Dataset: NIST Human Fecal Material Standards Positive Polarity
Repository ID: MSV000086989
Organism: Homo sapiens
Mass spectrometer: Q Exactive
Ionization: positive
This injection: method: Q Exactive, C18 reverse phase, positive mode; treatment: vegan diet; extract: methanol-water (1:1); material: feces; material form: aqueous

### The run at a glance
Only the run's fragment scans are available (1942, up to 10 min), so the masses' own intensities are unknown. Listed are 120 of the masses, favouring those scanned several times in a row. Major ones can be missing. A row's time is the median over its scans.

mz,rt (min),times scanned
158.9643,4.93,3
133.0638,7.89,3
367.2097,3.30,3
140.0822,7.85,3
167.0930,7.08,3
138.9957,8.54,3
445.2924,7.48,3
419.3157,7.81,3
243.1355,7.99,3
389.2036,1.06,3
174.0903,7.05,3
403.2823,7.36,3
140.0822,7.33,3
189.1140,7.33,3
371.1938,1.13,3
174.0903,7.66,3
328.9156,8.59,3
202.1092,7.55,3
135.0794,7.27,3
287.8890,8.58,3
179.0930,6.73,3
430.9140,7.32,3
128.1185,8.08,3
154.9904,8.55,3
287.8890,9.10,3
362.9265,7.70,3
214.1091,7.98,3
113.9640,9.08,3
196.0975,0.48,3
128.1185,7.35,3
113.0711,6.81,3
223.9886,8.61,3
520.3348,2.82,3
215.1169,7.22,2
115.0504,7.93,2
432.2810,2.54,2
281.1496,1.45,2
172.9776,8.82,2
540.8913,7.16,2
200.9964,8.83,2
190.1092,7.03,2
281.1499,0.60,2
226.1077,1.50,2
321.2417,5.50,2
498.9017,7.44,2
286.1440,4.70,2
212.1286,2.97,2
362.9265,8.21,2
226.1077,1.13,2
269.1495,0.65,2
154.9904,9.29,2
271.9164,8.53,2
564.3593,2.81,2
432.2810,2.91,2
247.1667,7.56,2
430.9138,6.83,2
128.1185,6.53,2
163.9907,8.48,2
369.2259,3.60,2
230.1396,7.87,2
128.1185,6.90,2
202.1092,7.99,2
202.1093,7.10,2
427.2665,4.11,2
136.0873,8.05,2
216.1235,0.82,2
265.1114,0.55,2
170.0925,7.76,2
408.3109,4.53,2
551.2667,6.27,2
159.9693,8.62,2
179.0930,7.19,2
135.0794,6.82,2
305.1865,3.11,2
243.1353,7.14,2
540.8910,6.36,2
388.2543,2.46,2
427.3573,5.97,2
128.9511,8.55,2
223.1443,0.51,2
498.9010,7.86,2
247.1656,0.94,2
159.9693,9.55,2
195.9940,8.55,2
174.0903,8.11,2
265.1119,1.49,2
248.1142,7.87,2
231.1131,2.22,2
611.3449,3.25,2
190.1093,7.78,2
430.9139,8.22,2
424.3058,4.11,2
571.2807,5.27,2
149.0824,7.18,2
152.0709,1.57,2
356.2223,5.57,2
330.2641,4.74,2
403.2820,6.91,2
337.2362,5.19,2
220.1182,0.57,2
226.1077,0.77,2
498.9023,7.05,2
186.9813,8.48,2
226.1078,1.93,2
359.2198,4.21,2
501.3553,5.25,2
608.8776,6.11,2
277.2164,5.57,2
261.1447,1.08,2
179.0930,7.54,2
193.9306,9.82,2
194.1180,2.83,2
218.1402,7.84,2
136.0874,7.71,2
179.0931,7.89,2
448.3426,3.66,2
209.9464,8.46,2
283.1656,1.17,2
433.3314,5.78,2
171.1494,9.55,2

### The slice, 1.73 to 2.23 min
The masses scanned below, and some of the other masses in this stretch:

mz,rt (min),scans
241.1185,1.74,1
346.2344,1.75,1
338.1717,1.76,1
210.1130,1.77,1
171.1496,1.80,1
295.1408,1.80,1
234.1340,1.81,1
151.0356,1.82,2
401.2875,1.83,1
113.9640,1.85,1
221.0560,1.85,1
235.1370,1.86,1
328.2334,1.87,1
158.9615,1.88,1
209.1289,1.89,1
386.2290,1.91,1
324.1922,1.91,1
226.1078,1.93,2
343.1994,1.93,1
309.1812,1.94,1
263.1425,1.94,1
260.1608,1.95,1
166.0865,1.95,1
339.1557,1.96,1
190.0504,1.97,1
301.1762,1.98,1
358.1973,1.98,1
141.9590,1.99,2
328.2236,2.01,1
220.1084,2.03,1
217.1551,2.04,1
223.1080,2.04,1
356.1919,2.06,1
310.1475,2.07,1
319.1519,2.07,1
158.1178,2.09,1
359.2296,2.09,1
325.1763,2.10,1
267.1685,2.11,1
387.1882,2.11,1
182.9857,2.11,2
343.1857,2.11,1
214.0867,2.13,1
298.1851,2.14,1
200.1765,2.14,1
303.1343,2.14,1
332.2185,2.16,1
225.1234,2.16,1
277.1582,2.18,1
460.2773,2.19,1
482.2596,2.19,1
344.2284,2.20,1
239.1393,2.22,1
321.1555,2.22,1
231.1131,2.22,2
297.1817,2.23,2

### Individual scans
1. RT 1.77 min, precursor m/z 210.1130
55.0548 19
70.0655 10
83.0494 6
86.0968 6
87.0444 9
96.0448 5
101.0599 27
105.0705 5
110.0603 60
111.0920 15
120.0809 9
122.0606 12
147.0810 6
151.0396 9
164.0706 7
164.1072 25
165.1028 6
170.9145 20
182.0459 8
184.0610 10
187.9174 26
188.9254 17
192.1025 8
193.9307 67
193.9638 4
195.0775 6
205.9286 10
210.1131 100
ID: Best ion formula, uncertain: C11H16NO3+. Estimated probability 0.54.
Peak assignments:
  210.1131: C11H16NO3+ (precursor)
  192.1025: C11H14NO2+ (H2O lost)
  164.1072: C10H14NO+ (CH2O2 lost)
  164.0706: C9H10NO2+ (C2H6O lost)
  151.0396: C8H7O3+ (C3H9N lost)
  147.0810: C10H11O+ (CH5NO2 lost)
  122.0606: C7H8NO+ (C4H8O2 lost)
  120.0809: C8H10N+ (C3H6O3 lost)
  110.0603: C6H8NO+
  105.0705: C8H9+
  101.0599: C5H9O2+
  96.0448: C5H6NO+
  87.0444: C4H7O2+
  86.0968: C5H12N+
  83.0494: C5H7O+
  70.0655: C4H8N+
  55.0548: C4H7+

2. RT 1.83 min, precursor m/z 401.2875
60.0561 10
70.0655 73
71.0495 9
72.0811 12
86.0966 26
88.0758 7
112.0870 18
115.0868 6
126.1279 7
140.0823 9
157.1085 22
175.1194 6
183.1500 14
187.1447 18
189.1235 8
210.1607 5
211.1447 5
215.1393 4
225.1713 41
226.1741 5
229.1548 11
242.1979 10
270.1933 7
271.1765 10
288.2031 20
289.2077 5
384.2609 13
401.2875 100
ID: Likely formula C18H36N6O4 ([M+H]+, ion C18H37N6O4+). Estimated probability 0.96. Likely class: Polypeptides.
Peak assignments:
  401.2875: C18H37N6O4+ (precursor)
  384.2609: C18H34N5O4+ (NH3 lost)
  288.2031: C12H26N5O3+
  271.1765: C12H23N4O3+
  270.1933: C12H24N5O2+
  242.1979: C11H24N5O+
  229.1548: C11H21N2O3+
  225.1713: C11H21N4O+
  215.1393: C10H19N2O3+
  211.1447: C11H19N2O2+
  210.1607: C11H20N3O+
  189.1235: C8H17N2O3+
  187.1447: C9H19N2O2+
  183.1500: C10H19N2O+
  175.1194: C6H15N4O2+
  157.1085: C6H13N4O+
  140.0823: C6H10N3O+
  126.1279: C8H16N+
  115.0868: C5H11N2O+
  112.0870: C5H10N3+
  88.0758: C4H10NO+
  86.0966: C5H12N+
  72.0811: C4H10N+
  71.0495: C4H7O+
  70.0655: C4H8N+
Possible structures for C18H36N6O4 [M+H]+ (probability):
  Arg-Ile-Ile, CCC(C)C(NC(=O)C(NC(=O)C(N)CCCN=C(N)N)C(C)CC)C(=O)O 8%
  Arg-Ile-Leu, CCC(C)C(NC(=O)C(N)CCCN=C(N)N)C(=O)NC(CC(C)C)C(=O)O 4%
  Arg-Leu-Ile, CCC(C)C(NC(=O)C(CC(C)C)NC(=O)C(N)CCCN=C(N)N)C(=O)O 4%
  other 84%

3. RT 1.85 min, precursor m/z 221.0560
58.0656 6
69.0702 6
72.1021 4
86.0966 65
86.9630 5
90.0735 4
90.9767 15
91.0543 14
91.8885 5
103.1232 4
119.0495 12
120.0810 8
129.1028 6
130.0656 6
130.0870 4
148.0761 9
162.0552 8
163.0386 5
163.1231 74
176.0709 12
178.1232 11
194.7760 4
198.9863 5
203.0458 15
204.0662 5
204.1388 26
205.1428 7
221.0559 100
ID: Losses from the precursor: H2O to 203.0458. Fragments with one fitting formula: 91.0543 C7H7+, 69.0702 C5H9+. Commonly read as 91.0543 (benzyl or tropylium), though other structures fit. Formula: undetermined. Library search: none.

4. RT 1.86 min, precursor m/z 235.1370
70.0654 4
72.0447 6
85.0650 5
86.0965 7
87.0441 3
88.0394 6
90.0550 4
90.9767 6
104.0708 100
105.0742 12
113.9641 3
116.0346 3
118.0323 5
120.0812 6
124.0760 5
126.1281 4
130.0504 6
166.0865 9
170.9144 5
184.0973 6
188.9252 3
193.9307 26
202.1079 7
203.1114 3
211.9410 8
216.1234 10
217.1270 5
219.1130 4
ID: [M+H]+ of C10H19NO5; best candidate, uncertain: Methyl pantothenate, COC(=O)CCNC(=O)C(O)C(C)(C)CO. Estimated probability 0.51. Likely class: Carboxylic acids and derivatives. What was isolated is the M+1 isotope of that ion.

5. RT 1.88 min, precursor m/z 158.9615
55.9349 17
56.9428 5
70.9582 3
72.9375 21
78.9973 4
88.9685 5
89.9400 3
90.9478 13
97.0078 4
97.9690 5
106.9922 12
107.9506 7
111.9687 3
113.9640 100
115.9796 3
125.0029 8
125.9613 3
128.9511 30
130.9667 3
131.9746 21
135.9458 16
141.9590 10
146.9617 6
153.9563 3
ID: Likely salt cluster ion. Estimated probability 0.80.

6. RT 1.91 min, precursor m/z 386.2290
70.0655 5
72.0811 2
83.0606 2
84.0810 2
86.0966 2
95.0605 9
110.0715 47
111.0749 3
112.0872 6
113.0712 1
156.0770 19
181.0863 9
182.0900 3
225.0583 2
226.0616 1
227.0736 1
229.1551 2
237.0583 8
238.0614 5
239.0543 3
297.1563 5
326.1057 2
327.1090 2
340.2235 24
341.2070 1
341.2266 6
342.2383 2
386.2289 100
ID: Best ion formula, uncertain: C18H32N3O6+. Estimated probability 0.87. Likely class: Carboxylic acids and derivatives. A better scan would help confirm this.
Peak assignments:
  386.2289: C18H32N3O6+ (precursor)
  342.2383: C17H32N3O4+ (CO2 lost)
  340.2235: C17H30N3O4+ (CH2O2 lost)
  229.1551: C11H21N2O3+
  181.0863: C10H13O3+
  156.0770: C6H10N3O2+
  112.0872: C5H10N3+
  110.0715: C5H8N3+
  95.0605: C5H7N2+
  86.0966: C5H12N+
  83.0606: C4H7N2+
  70.0655: C4H8N+

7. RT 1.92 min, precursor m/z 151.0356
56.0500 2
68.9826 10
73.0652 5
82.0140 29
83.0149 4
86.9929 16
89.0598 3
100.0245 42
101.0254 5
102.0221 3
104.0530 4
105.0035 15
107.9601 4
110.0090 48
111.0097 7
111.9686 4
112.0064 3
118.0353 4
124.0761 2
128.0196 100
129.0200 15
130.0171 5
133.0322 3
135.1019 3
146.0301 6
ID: Likely magnesium adduct ion: MgC5H7N2O2+. Estimated probability 0.79.

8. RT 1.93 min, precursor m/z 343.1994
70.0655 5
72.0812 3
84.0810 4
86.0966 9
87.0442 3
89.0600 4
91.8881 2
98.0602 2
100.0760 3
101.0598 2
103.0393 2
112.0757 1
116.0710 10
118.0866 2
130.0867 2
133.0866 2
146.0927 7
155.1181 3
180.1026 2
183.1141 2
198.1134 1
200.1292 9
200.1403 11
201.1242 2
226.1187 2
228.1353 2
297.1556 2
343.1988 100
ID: Fragments with one fitting formula: 155.1181 C8H15N2O+, 146.0927 C5H12N3O2+, 133.0866 C6H13O3+, 130.0867 C6H12NO2+, 118.0866 C5H12NO2+, 116.0710 C5H10NO2+, 112.0757 C6H10NO+, 103.0393 C4H7O3+, 101.0598 C5H9O2+, 100.0760 C5H10NO+, 98.0602 C5H8NO+, 89.0600 C4H9O2+, 87.0442 C4H7O2+, 86.0966 C5H12N+, 84.0810 C5H10N+, 72.0812 C4H10N+, 70.0655 C4H8N+. Commonly read as 133.0866 (polyethylene glycol unit), 89.0600 (polyethylene glycol unit), 86.0966 (leucine or isoleucine immonium), though other structures fit. Formula: undetermined. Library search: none.

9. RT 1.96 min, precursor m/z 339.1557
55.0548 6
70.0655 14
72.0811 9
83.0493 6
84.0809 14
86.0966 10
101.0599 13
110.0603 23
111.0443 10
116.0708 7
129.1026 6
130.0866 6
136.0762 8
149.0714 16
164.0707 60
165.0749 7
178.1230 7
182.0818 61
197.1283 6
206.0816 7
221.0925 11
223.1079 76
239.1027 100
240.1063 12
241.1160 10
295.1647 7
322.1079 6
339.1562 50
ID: Candidate ion formulas, none certain: C16H23N2O6+, score 0.56. Top candidate: [M+H]+ of C16H22N2O6. Assuming C16H23N2O6+: fragment formulas: 239.1027 C11H15N2O4+, 223.1079 C11H15N2O3+, 221.0925 C11H13N2O3+, 206.0816 C11H12NO3+, 197.1283 C10H17N2O2+, 182.0818 C9H12NO3+, 178.1230 C11H16NO+, 164.0707 C9H10NO2+, 149.0714 C8H9N2O+, 136.0762 C8H10NO+, 130.0866 C6H12NO2+, 129.1026 C6H13N2O+, 116.0708 C5H10NO2+, 111.0443 C6H7O2+, 110.0603 C6H8NO+, 101.0599 C5H9O2+, 86.0966 C5H12N+, 84.0809 C5H10N+, 83.0493 C5H7O+, 72.0811 C4H10N+, 70.0655 C4H8N+, 55.0548 C4H7+. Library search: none.

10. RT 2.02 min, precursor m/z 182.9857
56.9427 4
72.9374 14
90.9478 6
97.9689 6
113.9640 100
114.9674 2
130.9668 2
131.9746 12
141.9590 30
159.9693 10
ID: Likely inorganic or metal-containing ion. Estimated probability 0.80.

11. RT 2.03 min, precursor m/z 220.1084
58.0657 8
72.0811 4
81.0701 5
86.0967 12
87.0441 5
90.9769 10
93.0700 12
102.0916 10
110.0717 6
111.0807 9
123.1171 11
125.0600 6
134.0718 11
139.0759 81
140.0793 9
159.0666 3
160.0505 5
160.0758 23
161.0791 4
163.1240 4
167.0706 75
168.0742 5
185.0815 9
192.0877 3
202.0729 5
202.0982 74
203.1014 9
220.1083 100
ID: Best ion formula, uncertain: C11H14N3O2+. The call may need more than this one scan. Estimated probability 0.79.
Peak assignments:
  220.1083: C11H14N3O2+ (precursor)
  202.0982: C11H12N3O+ (H2O lost)
  160.0758: C10H10NO+ (CH4N2O lost)
  160.0505: C8H6N3O+ (C3H8O lost)
  139.0759: C8H11O2+ (C3H3N3 lost)
  134.0718: C7H8N3+ (C4H6O2 lost)
  125.0600: C7H9O2+ (C4H5N3 lost)
  111.0807: C7H11O+
  110.0717: C5H8N3+
  93.0700: C7H9+
  87.0441: C4H7O2+
  81.0701: C6H9+
  72.0811: C4H10N+
  58.0657: C3H8N+
Possible structures for C11H13N3O2 [M+H]+ (probability):
  4-(1H-benzimidazol-2-ylamino)butanoic acid, O=C(O)CCCNc1nc2ccccc2[nH]1 45%
  other 55%

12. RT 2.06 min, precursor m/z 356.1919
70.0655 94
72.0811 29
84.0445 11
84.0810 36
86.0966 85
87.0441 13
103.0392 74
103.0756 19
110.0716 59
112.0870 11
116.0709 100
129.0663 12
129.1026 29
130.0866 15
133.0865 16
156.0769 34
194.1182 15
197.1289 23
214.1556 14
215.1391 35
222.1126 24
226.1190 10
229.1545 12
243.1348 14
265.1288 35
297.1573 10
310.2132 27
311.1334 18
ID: Best ion formula, uncertain: C14H30NO9+. The call may need more than this one scan. Estimated probability 0.60.
Peak assignments:
  311.1334: C12H23O9+ (C2H7N lost)
  265.1288: C11H21O7+ (C3H9NO2 lost)
  222.1126: C12H16NO3+
  194.1182: C11H16NO2+
  133.0865: C6H13O3+
  103.0756: C5H11O2+
  103.0392: C4H7O3+
  87.0441: C4H7O2+

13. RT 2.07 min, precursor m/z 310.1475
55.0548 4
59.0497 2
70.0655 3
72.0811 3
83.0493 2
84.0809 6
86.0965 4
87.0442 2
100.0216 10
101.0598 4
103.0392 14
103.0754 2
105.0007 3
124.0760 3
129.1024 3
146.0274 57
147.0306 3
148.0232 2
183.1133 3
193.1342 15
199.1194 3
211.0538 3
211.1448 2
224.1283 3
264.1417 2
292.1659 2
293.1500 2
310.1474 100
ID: Candidate ion formulas, none certain: C16H24NO3S+, score 0.69. Top candidate: [M+H]+ of C16H23NO3S. Assuming C16H24NO3S+: fragments: 224.1283 C12H18NO3+, 146.0274 C5H8NO2S+, 124.0760 C7H10NO+, 105.0007 C3H5O2S+, 103.0754 C5H11O2+, 103.0392 C4H7O3+, 101.0598 C5H9O2+, 100.0216 C4H6NS+, 86.0965 C5H12N+, 84.0809 C5H10N+, 72.0811 C4H10N+, 70.0655 C4H8N+, 59.0497 C3H7O+, 55.0548 C4H7+. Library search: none.

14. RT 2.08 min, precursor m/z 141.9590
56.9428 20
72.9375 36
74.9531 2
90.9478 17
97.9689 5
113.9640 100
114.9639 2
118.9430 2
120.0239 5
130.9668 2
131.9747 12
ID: Likely inorganic or metal-containing ion. Estimated probability 0.80.

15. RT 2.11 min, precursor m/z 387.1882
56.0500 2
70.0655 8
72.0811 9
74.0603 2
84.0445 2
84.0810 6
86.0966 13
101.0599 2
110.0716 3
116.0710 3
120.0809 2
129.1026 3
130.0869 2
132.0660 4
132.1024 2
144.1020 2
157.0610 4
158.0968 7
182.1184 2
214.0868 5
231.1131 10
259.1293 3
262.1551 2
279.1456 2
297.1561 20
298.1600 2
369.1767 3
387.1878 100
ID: Best ion formula, uncertain: C16H27N4O7+. Estimated probability 0.57.
Peak assignments:
  387.1878: C16H27N4O7+ (precursor)
  369.1767: C16H25N4O6+ (H2O lost)
  297.1561: C13H21N4O4+ (C3H6O3 lost)
  279.1456: C13H19N4O3+
  262.1551: C14H20N3O2+
  259.1293: C11H19N2O5+
  231.1131: C13H15N2O2+
  214.0868: C13H12NO2+
  182.1184: C10H16NO2+
  158.0968: C11H12N+
  157.0610: C6H9N2O3+
  144.1020: C7H14NO2+
  132.1024: C6H14NO2+
  132.0660: C5H10NO3+
  130.0869: C6H12NO2+
  129.1026: C6H13N2O+
  120.0809: C8H10N+
  116.0710: C5H10NO2+
  110.0716: C5H8N3+
  101.0599: C5H9O2+
  86.0966: C5H12N+
  84.0810: C5H10N+
  84.0445: C4H6NO+
  74.0603: C3H8NO+
  72.0811: C4H10N+
  70.0655: C4H8N+
  56.0500: C3H6N+

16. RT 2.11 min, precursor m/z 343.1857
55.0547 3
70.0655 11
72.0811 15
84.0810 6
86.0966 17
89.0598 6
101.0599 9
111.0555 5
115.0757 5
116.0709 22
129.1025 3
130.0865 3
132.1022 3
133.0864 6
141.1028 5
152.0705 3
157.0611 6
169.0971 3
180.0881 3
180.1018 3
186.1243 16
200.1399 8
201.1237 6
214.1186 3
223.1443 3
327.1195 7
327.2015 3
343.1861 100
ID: Fragments with one fitting formula: 169.0971 C8H13N2O2+, 157.0611 C6H9N2O3+, 152.0705 C8H10NO2+, 141.1028 C7H13N2O+, 133.0864 C6H13O3+, 132.1022 C6H14NO2+, 130.0865 C6H12NO2+, 129.1025 C6H13N2O+, 116.0709 C5H10NO2+, 115.0757 C6H11O2+, 111.0555 C5H7N2O+, 101.0599 C5H9O2+, 89.0598 C4H9O2+, 86.0966 C5H12N+, 84.0810 C5H10N+, 72.0811 C4H10N+, 70.0655 C4H8N+, 55.0547 C4H7+. Commonly read as 133.0864 (polyethylene glycol unit), 89.0598 (polyethylene glycol unit), 86.0966 (leucine or isoleucine immonium), though other structures fit. Formula: undetermined. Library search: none.

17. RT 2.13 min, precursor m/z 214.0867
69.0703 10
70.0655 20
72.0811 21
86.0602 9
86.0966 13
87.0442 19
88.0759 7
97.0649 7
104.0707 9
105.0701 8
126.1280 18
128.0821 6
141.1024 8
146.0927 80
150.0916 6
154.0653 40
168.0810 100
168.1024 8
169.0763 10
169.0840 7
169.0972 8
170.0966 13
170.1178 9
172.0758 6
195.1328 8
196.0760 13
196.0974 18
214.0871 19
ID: Ion formula C13H12NO2+; adduct and structure open. A better scan would help confirm this.

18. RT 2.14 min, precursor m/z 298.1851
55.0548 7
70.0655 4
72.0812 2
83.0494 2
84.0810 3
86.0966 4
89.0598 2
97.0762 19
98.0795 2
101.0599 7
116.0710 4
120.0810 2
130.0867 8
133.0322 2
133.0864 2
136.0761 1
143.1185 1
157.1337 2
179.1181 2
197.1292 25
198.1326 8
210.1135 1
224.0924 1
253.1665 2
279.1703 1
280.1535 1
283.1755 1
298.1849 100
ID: Best ion formula, uncertain: C15H25N2O4+. What was isolated is the M+1 isotope of that ion. Estimated probability 0.63.

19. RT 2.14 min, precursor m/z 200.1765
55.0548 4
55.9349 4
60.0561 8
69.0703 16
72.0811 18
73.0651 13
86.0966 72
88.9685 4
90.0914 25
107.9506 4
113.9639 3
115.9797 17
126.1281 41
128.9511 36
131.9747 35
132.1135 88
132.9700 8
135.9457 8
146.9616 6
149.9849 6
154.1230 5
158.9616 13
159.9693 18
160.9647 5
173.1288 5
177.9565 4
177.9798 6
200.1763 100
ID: Likely formula C10H21N3O ([M+H]+, ion C10H22N3O+). Estimated probability 0.73.
Peak assignments:
  200.1763: C10H22N3O+ (precursor)
  154.1230: C9H16NO+ (CH6N2 lost)
  132.1135: C5H14N3O+ (C5H8 lost)
  126.1281: C8H16N+ (C2H6N2O lost)
  90.0914: C4H12NO+
  86.0966: C5H12N+
  73.0651: C4H9O+
  72.0811: C4H10N+
  69.0703: C5H9+
  55.0548: C4H7+
Possible structures for C10H21N3O [M+H]+ (probability):
  CC(C)=CCN(CCCCO)C(=N)N (in silico) 12%
  other 88%

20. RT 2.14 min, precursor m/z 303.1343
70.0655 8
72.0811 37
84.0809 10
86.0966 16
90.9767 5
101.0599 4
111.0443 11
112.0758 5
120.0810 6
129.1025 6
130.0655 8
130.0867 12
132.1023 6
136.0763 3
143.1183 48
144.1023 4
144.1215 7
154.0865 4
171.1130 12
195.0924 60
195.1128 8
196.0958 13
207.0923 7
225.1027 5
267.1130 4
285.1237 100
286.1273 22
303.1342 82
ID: [M+H]+ of C16H18N2O4; best candidate, uncertain: Aspergillspin B, OCC(O)C(O)CC(O)c1nccc2c1[nH]c1ccccc12. Estimated probability 0.52.
Peak assignments:
  303.1342: C16H19N2O4+ (precursor)
  285.1237: C16H17N2O3+ (H2O lost)
  267.1130: C16H15N2O2+ (2 H2O lost)
  225.1027: C14H13N2O+ (C2H6O3 lost)
  207.0923: C14H11N2+
  195.1128: C10H15N2O2+
  195.0924: C13H11N2+
  171.1130: C8H15N2O2+
  144.1023: C7H14NO2+
  132.1023: C6H14NO2+
  130.0867: C6H12NO2+
  130.0655: C9H8N+
  129.1025: C6H13N2O+
  120.0810: C8H10N+
  112.0758: C6H10NO+
  111.0443: C6H7O2+
  86.0966: C5H12N+
  84.0809: C5H10N+
  72.0811: C4H10N+
  70.0655: C4H8N+
Possible structures for C16H18N2O4 [M+H]+ (probability):
  Aspergillspin B, OCC(O)C(O)CC(O)c1nccc2c1[nH]c1ccccc12 52%
  other 48%

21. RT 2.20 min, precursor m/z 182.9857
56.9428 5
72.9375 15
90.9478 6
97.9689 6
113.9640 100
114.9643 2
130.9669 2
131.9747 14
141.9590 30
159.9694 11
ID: Likely inorganic or metal-containing ion. Estimated probability 0.80.

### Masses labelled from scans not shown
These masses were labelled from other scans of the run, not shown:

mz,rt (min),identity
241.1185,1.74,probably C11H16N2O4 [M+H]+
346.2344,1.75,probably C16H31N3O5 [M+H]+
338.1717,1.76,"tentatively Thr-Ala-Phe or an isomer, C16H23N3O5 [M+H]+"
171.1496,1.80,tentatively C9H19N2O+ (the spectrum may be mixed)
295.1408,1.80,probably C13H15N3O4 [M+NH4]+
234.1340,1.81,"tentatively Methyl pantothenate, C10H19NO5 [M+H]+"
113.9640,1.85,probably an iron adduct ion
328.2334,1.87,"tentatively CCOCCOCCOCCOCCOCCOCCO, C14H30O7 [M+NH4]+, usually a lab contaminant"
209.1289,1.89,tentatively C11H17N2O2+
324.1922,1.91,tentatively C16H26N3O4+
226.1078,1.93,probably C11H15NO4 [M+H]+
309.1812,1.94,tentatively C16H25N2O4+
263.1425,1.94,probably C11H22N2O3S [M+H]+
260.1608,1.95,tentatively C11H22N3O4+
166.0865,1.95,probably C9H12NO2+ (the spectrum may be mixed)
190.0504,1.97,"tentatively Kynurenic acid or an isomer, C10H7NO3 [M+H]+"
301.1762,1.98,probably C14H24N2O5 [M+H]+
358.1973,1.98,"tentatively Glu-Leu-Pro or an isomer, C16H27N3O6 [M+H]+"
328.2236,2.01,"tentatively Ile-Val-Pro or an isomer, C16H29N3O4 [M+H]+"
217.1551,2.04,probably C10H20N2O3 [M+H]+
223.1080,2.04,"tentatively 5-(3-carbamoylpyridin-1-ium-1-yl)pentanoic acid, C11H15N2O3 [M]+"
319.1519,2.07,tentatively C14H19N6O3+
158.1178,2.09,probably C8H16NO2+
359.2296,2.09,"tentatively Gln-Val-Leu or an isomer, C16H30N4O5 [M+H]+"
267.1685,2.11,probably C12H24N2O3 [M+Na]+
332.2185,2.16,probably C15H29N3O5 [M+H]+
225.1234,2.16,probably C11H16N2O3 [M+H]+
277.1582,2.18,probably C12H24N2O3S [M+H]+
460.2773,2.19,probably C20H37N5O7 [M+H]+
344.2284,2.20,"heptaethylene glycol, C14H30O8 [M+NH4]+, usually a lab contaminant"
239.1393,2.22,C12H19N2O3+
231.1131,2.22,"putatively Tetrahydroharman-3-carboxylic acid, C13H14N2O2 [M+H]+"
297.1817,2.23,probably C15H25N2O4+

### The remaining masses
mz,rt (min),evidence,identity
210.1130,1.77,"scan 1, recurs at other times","tentatively C11H16NO3+ (perhaps background, or a peak's tail)"
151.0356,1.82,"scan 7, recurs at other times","probably a magnesium adduct ion (perhaps background, or a peak's tail)"
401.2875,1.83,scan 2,probably C18H36N6O4 [M+H]+
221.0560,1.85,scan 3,unknown
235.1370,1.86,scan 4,perhaps an isotope peak of C10H20NO5+
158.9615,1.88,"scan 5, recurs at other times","probably a salt cluster ion (perhaps background, or a peak's tail)"
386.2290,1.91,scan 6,tentatively C18H32N3O6+
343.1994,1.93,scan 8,unknown
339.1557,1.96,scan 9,unknown
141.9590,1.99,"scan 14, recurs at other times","probably an inorganic or metal-containing ion (perhaps background, or a peak's tail)"
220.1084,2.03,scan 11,tentatively C11H14N3O2+
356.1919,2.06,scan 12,tentatively C14H30NO9+
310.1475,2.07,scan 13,unknown
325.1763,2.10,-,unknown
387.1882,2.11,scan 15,tentatively C16H27N4O7+
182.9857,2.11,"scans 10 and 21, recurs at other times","probably an inorganic or metal-containing ion (perhaps background, or a peak's tail)"
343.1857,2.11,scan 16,unknown
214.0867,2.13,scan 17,probably C13H12NO2+
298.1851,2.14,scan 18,perhaps an isotope peak of C15H25N2O4+
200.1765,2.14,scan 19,probably C10H21N3O [M+H]+
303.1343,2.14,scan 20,"tentatively Aspergillspin B, C16H18N2O4 [M+H]+"
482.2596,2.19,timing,probably [M+Na]+ of the molecule that gives 460.2773 (C20H37N5O7)
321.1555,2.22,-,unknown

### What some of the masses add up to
- At 2.19 min, 2 masses probably come from one molecule, C20H37N5O7: 460.2773 [M+H]+ and 482.2596 [M+Na]+.